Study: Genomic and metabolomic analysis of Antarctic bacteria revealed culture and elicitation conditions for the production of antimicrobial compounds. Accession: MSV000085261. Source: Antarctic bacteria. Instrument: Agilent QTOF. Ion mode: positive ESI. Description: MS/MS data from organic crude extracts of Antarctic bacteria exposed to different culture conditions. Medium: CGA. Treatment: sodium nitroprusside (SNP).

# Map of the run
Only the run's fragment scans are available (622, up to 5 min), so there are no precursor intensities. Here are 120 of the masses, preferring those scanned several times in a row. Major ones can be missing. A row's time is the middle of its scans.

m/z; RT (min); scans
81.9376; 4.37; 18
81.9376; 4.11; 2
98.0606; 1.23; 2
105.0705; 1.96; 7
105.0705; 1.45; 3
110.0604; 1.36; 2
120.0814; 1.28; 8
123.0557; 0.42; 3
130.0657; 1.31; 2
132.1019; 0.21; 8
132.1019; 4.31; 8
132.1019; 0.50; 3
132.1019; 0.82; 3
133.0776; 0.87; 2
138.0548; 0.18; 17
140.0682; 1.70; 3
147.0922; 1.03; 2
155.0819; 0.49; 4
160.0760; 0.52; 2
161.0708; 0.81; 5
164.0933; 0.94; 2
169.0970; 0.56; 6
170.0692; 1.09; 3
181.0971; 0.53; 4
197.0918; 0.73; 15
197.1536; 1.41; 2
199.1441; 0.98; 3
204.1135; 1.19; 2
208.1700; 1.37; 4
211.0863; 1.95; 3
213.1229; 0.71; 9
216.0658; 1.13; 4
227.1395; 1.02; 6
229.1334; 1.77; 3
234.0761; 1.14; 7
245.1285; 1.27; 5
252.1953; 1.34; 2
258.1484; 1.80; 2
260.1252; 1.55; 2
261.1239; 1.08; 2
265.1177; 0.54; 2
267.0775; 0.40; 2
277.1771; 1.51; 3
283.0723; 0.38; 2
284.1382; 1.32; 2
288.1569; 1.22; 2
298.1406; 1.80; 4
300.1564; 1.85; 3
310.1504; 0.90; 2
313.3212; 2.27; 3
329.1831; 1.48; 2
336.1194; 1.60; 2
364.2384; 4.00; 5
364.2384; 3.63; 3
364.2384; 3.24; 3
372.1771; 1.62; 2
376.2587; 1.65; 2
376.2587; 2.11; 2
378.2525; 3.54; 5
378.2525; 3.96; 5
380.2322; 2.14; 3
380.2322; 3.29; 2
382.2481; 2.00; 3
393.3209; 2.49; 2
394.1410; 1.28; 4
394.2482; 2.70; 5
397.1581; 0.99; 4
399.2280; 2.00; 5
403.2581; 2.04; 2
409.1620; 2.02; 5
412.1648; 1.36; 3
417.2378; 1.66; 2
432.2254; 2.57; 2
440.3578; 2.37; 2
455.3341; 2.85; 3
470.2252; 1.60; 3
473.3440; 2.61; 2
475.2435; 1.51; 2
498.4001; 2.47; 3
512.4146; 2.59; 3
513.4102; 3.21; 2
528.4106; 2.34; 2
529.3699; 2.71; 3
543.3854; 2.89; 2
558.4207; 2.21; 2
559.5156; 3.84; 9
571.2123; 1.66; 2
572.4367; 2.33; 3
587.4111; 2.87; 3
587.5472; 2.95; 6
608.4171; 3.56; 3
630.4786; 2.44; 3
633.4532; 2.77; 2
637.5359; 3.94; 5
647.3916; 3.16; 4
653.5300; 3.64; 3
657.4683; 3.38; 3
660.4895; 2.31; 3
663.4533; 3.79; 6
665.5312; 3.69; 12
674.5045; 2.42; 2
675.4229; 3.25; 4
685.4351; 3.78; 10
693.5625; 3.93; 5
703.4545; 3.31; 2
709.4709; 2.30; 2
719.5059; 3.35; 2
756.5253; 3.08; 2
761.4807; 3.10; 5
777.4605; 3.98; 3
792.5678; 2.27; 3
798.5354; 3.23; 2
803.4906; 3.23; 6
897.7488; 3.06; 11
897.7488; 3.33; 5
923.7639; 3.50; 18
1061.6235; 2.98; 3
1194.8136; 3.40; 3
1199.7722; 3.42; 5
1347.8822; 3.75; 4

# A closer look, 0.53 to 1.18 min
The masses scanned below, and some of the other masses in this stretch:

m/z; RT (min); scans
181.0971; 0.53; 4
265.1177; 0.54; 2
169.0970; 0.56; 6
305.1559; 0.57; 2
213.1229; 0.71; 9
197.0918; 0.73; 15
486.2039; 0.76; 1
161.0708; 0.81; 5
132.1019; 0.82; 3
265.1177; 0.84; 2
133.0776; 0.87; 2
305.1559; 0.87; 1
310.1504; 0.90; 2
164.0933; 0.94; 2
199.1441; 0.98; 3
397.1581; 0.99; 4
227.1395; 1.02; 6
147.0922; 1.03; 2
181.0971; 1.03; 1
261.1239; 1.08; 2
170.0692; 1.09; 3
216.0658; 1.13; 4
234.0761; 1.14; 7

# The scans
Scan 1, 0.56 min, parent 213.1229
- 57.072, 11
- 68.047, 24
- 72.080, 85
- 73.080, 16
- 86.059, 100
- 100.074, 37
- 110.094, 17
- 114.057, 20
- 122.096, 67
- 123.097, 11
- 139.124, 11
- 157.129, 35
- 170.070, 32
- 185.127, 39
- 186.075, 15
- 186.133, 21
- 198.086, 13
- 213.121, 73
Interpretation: Ion C10H17N2O3+, likely [M+H]+ of C10H16N2O3; structure open. A better scan would help confirm this.
Peak assignments:
- 213.121 C10H17N2O3+ (precursor)
- 185.127 C9H17N2O2+
- 139.124 C8H15N2+
- 122.096 C8H12N+
- 100.074 C5H10NO+
- 86.059 C4H8NO+
- 72.080 C4H10N+

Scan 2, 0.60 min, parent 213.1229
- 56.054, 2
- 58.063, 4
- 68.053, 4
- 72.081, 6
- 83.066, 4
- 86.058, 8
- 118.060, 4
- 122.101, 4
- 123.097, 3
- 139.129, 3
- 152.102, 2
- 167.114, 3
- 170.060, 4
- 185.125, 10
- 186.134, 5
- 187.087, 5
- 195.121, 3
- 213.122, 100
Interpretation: Best ion formula, uncertain: C10H17N2O3+. A better scan would help confirm this.

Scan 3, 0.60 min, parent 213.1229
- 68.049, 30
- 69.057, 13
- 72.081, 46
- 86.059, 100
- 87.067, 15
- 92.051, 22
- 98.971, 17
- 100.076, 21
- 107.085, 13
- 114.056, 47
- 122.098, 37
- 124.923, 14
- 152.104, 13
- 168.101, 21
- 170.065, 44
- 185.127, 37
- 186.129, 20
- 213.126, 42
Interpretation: Ion C10H17N2O3+, likely [M+H]+ of C10H16N2O3; structure open.
Peak assignments:
- 185.127 C9H17N2O2+
- 168.101 C9H14NO2+
- 114.056 C5H8NO2+
- 107.085 C8H11+
- 100.076 C5H10NO+
- 92.051 C6H6N+
- 86.059 C4H8NO+
- 72.081 C4H10N+
- 68.049 C4H6N+
Ranked candidates for C10H16N2O3 [M+H]+:
- staphyloamide B, CC(C)C1NC(=O)C2(O)CCCN2C1=O 0.14
- CC(C)C1NC(=O)C2CC(O)CN2C1=O 0.12
- CC(C)C1NC(=O)C2C(O)CCN2C1=O 0.09
- something else 0.65

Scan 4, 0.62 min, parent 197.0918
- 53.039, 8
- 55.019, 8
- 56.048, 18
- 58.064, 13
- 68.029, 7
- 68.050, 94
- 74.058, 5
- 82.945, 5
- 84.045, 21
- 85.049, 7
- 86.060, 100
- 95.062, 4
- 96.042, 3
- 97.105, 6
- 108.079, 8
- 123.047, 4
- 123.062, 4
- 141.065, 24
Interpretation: Ion C9H13N2O3+, likely [M+H]+ of C9H12N2O3; structure open.
Peak assignments:
- 141.065 C6H9N2O2+
- 108.079 C7H10N+
- 86.060 C4H8NO+
- 84.045 C4H6NO+
- 68.050 C4H6N+
- 58.064 C3H8N+
- 56.048 C3H6N+
- 55.019 C3H3O+
- 53.039 C4H5+
Ranked candidates for C9H12N2O3 [M+H]+:
- C=CCN1C(=O)N2CCCC2(O)C1=O 0.04
- C=CCN1C(=O)C2CC(O)CN2C1=O (in silico) 0.03
- C=CC1NC(=O)C2CC(O)CN2C1=O (in silico) 0.03
- O=C1C2CC(O)CN2C(=O)N1C1CC1 (in silico) 0.03
- something else 0.87

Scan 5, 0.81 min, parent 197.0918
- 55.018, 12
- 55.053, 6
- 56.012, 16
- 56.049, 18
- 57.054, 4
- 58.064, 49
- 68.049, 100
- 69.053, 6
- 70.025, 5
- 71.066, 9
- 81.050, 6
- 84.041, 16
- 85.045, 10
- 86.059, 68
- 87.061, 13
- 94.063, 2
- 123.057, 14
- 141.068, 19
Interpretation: Ion C9H13N2O3+, likely [M+H]+ of C9H12N2O3; structure open.
Peak assignments:
- 123.057 C6H7N2O+
- 86.059 C4H8NO+
- 68.049 C4H6N+
- 58.064 C3H8N+
- 56.049 C3H6N+
- 56.012 C2H2NO+
- 55.053 C4H7+
- 55.018 C3H3O+
Ranked candidates for C9H12N2O3 [M+H]+:
- C=CCN1C(=O)N2CCCC2(O)C1=O 0.04
- C=CCN1C(=O)C2CC(O)CN2C1=O (in silico) 0.03
- C=CC1NC(=O)C2CC(O)CN2C1=O (in silico) 0.03
- O=C1C2CC(O)CN2C(=O)N1C1CC1 (in silico) 0.03
- something else 0.87

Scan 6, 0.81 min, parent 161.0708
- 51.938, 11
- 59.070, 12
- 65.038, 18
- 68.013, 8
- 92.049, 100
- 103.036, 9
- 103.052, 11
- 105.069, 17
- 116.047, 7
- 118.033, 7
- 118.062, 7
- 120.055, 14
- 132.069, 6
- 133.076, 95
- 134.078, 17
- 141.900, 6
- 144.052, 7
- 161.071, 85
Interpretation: Ion C9H9N2O+, likely [M+H]+ of C9H8N2O; structure open.
Peak assignments:
- 161.071 C9H9N2O+ (precursor)
- 133.076 C8H9N2+
- 105.069 C8H9+
- 103.052 C8H7+
- 92.049 C6H6N+
- 68.013 C3H2NO+
- 65.038 C5H5+
Ranked candidates for C9H8N2O [M+H]+:
- 5-methyl-1H-1,6-naphthyridin-2-one, Cc1nccc2[nH]c(=O)ccc12 0.32
- 3-methyl-1H-quinoxalin-2-one, Cc1nc2ccccc2[nH]c1=O 0.11
- something else 0.57

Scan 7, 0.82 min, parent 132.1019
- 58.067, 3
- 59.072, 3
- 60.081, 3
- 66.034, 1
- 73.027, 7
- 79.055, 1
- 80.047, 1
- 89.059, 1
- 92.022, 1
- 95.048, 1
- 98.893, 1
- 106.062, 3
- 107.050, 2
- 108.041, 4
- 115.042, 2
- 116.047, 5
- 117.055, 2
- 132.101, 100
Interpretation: Ion C6H14NO2+, likely [M+H]+ of C6H13NO2; structure open.

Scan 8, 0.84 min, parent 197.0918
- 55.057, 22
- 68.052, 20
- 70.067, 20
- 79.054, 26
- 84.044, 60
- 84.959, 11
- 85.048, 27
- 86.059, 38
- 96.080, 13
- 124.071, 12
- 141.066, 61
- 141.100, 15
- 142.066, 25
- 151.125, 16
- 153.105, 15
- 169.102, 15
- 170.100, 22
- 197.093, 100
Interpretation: Best ion formula, uncertain: C9H13N2O3+.

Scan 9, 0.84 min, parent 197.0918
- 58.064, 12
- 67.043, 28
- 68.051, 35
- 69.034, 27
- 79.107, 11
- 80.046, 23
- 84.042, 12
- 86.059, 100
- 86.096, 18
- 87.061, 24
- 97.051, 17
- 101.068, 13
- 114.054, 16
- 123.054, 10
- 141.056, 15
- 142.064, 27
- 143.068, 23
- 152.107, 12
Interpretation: Best ion formula, uncertain: C9H13N2O3+.
Peak assignments:
- 123.054 C6H7N2O+
- 114.054 C5H8NO2+
- 86.059 C4H8NO+
- 69.034 C4H5O+
- 68.051 C4H6N+
- 58.064 C3H8N+

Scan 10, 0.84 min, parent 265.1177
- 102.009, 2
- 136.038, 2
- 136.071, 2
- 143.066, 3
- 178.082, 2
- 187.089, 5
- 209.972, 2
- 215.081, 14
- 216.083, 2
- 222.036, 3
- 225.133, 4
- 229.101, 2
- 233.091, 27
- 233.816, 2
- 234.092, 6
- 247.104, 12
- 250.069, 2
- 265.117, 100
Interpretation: Ion C13H17N2O4+, likely [M+H]+ of C13H16N2O4; structure open.
Peak assignments:
- 265.117 C13H17N2O4+ (precursor)
- 233.091 C12H13N2O3+
- 215.081 C12H11N2O2+
- 136.038 C7H6NO2+
Ranked candidates for C13H16N2O4 [M+H]+:
- COC(=O)c1cccnc1N1CCC(C(=O)O)CC1 0.20
- COC(=O)C=Cc1ncn(C)c1CC=C(C)C(=O)O 0.03
- something else 0.77

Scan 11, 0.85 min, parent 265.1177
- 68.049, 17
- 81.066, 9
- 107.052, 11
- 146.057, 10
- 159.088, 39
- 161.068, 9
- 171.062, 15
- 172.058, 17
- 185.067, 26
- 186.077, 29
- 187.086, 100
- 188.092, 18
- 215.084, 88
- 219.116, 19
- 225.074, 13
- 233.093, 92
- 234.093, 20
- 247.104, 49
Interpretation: Ion C13H17N2O4+, likely [M+H]+ of C13H16N2O4; structure open.
Peak assignments:
- 233.093 C12H13N2O3+
- 187.086 C11H11N2O+
- 186.077 C8H12NO4+
- 172.058 C7H10NO4+
- 68.049 C4H6N+
Ranked candidates for C13H16N2O4 [M+H]+:
- COC(=O)c1cccnc1N1CCC(C(=O)O)CC1 0.14
- COC(=O)C=Cc1ncn(C)c1CC=C(C)C(=O)O 0.08
- something else 0.78

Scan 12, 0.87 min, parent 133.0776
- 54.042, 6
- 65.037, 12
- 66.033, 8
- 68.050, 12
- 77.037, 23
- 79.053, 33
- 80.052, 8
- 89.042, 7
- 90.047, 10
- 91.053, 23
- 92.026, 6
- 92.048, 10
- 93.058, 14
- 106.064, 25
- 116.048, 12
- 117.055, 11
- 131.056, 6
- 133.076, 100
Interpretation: No confident match or formula.

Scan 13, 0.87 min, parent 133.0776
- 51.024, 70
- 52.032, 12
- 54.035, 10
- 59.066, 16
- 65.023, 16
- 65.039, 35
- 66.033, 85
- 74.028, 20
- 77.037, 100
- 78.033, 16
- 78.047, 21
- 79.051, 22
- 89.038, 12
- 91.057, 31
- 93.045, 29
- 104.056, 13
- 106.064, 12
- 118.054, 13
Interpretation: By mass alone: 89.038 C7H5+, 65.039 C5H5+, 54.035 C3H4N+, 51.024 C4H3+.

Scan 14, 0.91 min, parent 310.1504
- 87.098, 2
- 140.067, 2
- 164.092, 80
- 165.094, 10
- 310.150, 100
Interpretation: Best ion formula, uncertain: C13H20N5O4+. A better scan would help confirm this.
Peak assignments:
- 310.150 C13H20N5O4+ (precursor)
- 164.092 C7H10N5+

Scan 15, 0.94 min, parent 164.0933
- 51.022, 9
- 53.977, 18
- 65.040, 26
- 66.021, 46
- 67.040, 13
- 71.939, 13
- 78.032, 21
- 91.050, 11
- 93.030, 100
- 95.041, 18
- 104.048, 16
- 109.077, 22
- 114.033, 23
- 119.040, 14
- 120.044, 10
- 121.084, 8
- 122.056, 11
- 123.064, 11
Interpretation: Best ion formula, uncertain: C7H10N5+. Much of the strong signal is not assigned to this ion.

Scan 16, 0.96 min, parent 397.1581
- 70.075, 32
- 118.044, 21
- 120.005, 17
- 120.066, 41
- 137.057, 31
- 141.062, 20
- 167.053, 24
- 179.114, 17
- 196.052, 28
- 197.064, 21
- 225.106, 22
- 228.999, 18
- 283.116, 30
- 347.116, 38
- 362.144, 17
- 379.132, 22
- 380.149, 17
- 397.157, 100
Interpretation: Not annotated.

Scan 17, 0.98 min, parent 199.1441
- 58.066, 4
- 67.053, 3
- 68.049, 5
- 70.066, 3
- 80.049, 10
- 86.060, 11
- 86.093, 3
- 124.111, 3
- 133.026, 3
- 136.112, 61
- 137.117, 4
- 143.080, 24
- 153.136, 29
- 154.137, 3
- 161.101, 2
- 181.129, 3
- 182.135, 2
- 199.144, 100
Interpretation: Ion C10H19N2O2+, likely [M+H]+ of C10H18N2O2; structure open.
Peak assignments:
- 199.144 C10H19N2O2+ (precursor)
- 143.080 C6H11N2O2+
- 136.112 C9H14N+
- 124.111 C8H14N+
- 86.060 C4H8NO+
- 80.049 C5H6N+
- 70.066 C4H8N+
- 68.049 C4H6N+
- 67.053 C5H7+
- 58.066 C3H8N+

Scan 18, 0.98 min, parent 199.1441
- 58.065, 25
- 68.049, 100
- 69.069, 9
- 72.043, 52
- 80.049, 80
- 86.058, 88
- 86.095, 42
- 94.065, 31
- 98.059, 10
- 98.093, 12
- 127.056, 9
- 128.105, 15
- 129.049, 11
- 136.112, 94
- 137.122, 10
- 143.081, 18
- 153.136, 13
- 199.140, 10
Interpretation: The ion is C10H19N2O2+. A better scan would help confirm this.
Peak assignments:
- 143.081 C6H11N2O2+
- 136.112 C9H14N+
- 98.059 C5H8NO+
- 94.065 C6H8N+
- 86.095 C5H12N+
- 86.058 C4H8NO+
- 80.049 C5H6N+
- 72.043 C3H6NO+
- 69.069 C5H9+
- 68.049 C4H6N+
- 58.065 C3H8N+

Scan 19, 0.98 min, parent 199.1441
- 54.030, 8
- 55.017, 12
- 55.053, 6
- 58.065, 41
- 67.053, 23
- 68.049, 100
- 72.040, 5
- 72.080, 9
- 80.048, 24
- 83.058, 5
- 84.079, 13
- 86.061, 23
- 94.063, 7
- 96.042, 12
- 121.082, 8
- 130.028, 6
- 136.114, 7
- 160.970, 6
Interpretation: Best ion formula, uncertain: C10H19N2O2+.
Peak assignments:
- 86.061 C4H8NO+
- 84.079 C5H10N+
- 83.058 C4H7N2+
- 80.048 C5H6N+
- 72.080 C4H10N+
- 68.049 C4H6N+
- 67.053 C5H7+
- 58.065 C3H8N+
- 55.053 C4H7+
- 55.017 C3H3O+

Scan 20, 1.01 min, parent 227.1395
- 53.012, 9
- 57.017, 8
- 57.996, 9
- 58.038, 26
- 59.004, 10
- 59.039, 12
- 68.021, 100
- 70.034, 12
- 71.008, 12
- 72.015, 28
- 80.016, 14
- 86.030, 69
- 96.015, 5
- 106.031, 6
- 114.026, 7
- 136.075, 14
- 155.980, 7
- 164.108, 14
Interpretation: Best ion formula, uncertain: C11H19N2O3+. A better scan would help confirm this. Much of the strong signal is not assigned to this ion.

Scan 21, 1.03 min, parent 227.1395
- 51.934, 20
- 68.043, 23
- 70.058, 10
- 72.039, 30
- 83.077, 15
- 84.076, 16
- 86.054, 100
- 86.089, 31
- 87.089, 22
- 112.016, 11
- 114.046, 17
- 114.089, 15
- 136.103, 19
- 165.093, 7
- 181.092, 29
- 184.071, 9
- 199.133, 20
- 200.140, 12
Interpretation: The ion is C11H19N2O3+. A better scan would help confirm this. Much of the strong signal is not assigned to this ion.

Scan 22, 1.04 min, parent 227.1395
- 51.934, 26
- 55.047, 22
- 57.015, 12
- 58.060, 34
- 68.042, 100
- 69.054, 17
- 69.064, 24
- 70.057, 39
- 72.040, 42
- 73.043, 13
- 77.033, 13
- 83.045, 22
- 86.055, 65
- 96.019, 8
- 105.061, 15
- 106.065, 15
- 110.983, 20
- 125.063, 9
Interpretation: Best ion formula, uncertain: C11H19N2O3+. A better scan would help confirm this. Much of the strong signal is not assigned to this ion.

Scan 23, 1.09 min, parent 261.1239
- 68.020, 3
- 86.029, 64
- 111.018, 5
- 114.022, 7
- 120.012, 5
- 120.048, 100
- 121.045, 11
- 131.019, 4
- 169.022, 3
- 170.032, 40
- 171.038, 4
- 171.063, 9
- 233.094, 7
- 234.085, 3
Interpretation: Best ion formula, uncertain: C14H17N2O3+. A better scan would help confirm this. Much of the strong signal is not assigned to this ion.

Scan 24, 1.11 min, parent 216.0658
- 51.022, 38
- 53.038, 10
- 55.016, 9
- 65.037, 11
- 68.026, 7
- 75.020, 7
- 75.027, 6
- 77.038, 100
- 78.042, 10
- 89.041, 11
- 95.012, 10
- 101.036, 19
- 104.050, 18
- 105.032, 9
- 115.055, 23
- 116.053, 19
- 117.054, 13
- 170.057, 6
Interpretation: Ion C12H10NO3+, likely [M+H]+ of C12H9NO3; structure open.
Peak assignments:
- 115.055 C9H7+
- 105.032 C7H5O+
- 104.050 C7H6N+
- 95.012 C5H3O2+
- 77.038 C6H5+
- 55.016 C3H3O+
- 53.038 C4H5+
- 51.022 C4H3+

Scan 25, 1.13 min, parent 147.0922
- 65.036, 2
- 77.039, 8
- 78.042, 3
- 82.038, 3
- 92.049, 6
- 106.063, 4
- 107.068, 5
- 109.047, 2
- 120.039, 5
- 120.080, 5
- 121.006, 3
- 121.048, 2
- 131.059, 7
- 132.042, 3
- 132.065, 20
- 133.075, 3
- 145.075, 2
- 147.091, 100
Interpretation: The ion is C9H11N2+.

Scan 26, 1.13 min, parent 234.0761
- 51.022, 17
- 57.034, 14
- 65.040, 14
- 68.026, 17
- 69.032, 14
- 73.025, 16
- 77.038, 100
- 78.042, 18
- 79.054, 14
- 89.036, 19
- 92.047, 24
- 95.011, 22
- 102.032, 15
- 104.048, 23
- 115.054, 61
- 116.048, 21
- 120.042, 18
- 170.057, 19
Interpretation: Best ion formula, uncertain: C12H12NO4+.
Peak assignments:
- 116.048 C8H6N+
- 115.054 C9H7+
- 104.048 C7H6N+
- 102.032 C7H4N+
- 95.011 C5H3O2+
- 79.054 C6H7+
- 77.038 C6H5+
- 69.032 C4H5O+
- 65.040 C5H5+
- 57.034 C3H5O+
- 51.022 C4H3+

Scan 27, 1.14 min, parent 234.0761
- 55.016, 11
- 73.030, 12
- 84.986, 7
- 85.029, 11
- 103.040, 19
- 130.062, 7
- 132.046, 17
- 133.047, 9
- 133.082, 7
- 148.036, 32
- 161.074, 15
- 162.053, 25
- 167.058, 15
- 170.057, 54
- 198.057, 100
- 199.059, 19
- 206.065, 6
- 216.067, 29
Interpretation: The ion is C12H12NO4+. A better scan would help confirm this.

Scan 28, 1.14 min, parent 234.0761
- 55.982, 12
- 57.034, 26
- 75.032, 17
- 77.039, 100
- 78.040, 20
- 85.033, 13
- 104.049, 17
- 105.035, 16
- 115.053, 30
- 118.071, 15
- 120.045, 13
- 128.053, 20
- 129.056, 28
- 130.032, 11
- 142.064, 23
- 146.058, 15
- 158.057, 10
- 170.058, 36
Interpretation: Ion C12H12NO4+, likely [M+H]+ of C12H11NO4; structure open. A better scan would help confirm this.
Peak assignments:
- 170.058 C11H8NO+
- 142.064 C10H8N+
- 120.045 C7H6NO+
- 115.053 C9H7+
- 105.035 C7H5O+
- 104.049 C7H6N+
- 77.039 C6H5+
- 57.034 C3H5O+

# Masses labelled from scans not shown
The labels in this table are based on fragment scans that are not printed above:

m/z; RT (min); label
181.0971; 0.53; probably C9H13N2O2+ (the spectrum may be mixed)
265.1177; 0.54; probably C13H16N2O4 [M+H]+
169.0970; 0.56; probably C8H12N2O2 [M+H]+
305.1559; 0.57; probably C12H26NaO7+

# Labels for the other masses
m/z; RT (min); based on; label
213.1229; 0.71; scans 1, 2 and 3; probably C10H16N2O3 [M+H]+
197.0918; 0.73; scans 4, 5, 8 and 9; probably C9H12N2O3 [M+H]+
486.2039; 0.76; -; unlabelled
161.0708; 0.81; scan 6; probably C9H8N2O [M+H]+
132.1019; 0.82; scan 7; probably C6H13NO2 [M+H]+
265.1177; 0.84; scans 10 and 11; probably C13H16N2O4 [M+H]+
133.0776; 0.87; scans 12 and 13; unlabelled
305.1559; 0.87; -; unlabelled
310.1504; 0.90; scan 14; tentatively C13H20N5O4+
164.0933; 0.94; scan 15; tentatively C7H10N5+ (the spectrum may be mixed)
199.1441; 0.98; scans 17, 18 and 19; probably C10H18N2O2 [M+H]+
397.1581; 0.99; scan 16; unlabelled
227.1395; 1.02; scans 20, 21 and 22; tentatively C11H19N2O3+ (the spectrum may be mixed)
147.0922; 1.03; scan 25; probably C9H11N2+
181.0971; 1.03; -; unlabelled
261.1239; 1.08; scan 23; tentatively C14H17N2O3+ (the spectrum may be mixed)
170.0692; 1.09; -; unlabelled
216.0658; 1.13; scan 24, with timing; probably [M+H-H2O]+ of the molecule that gives 234.0761 (C12H11NO4)
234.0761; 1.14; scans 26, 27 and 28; probably C12H11NO4 [M+H]+

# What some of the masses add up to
- At 1.14 min, 2 masses probably come from one molecule, C12H11NO4: 234.0761 [M+H]+ and 216.0658 [M+H-H2O]+.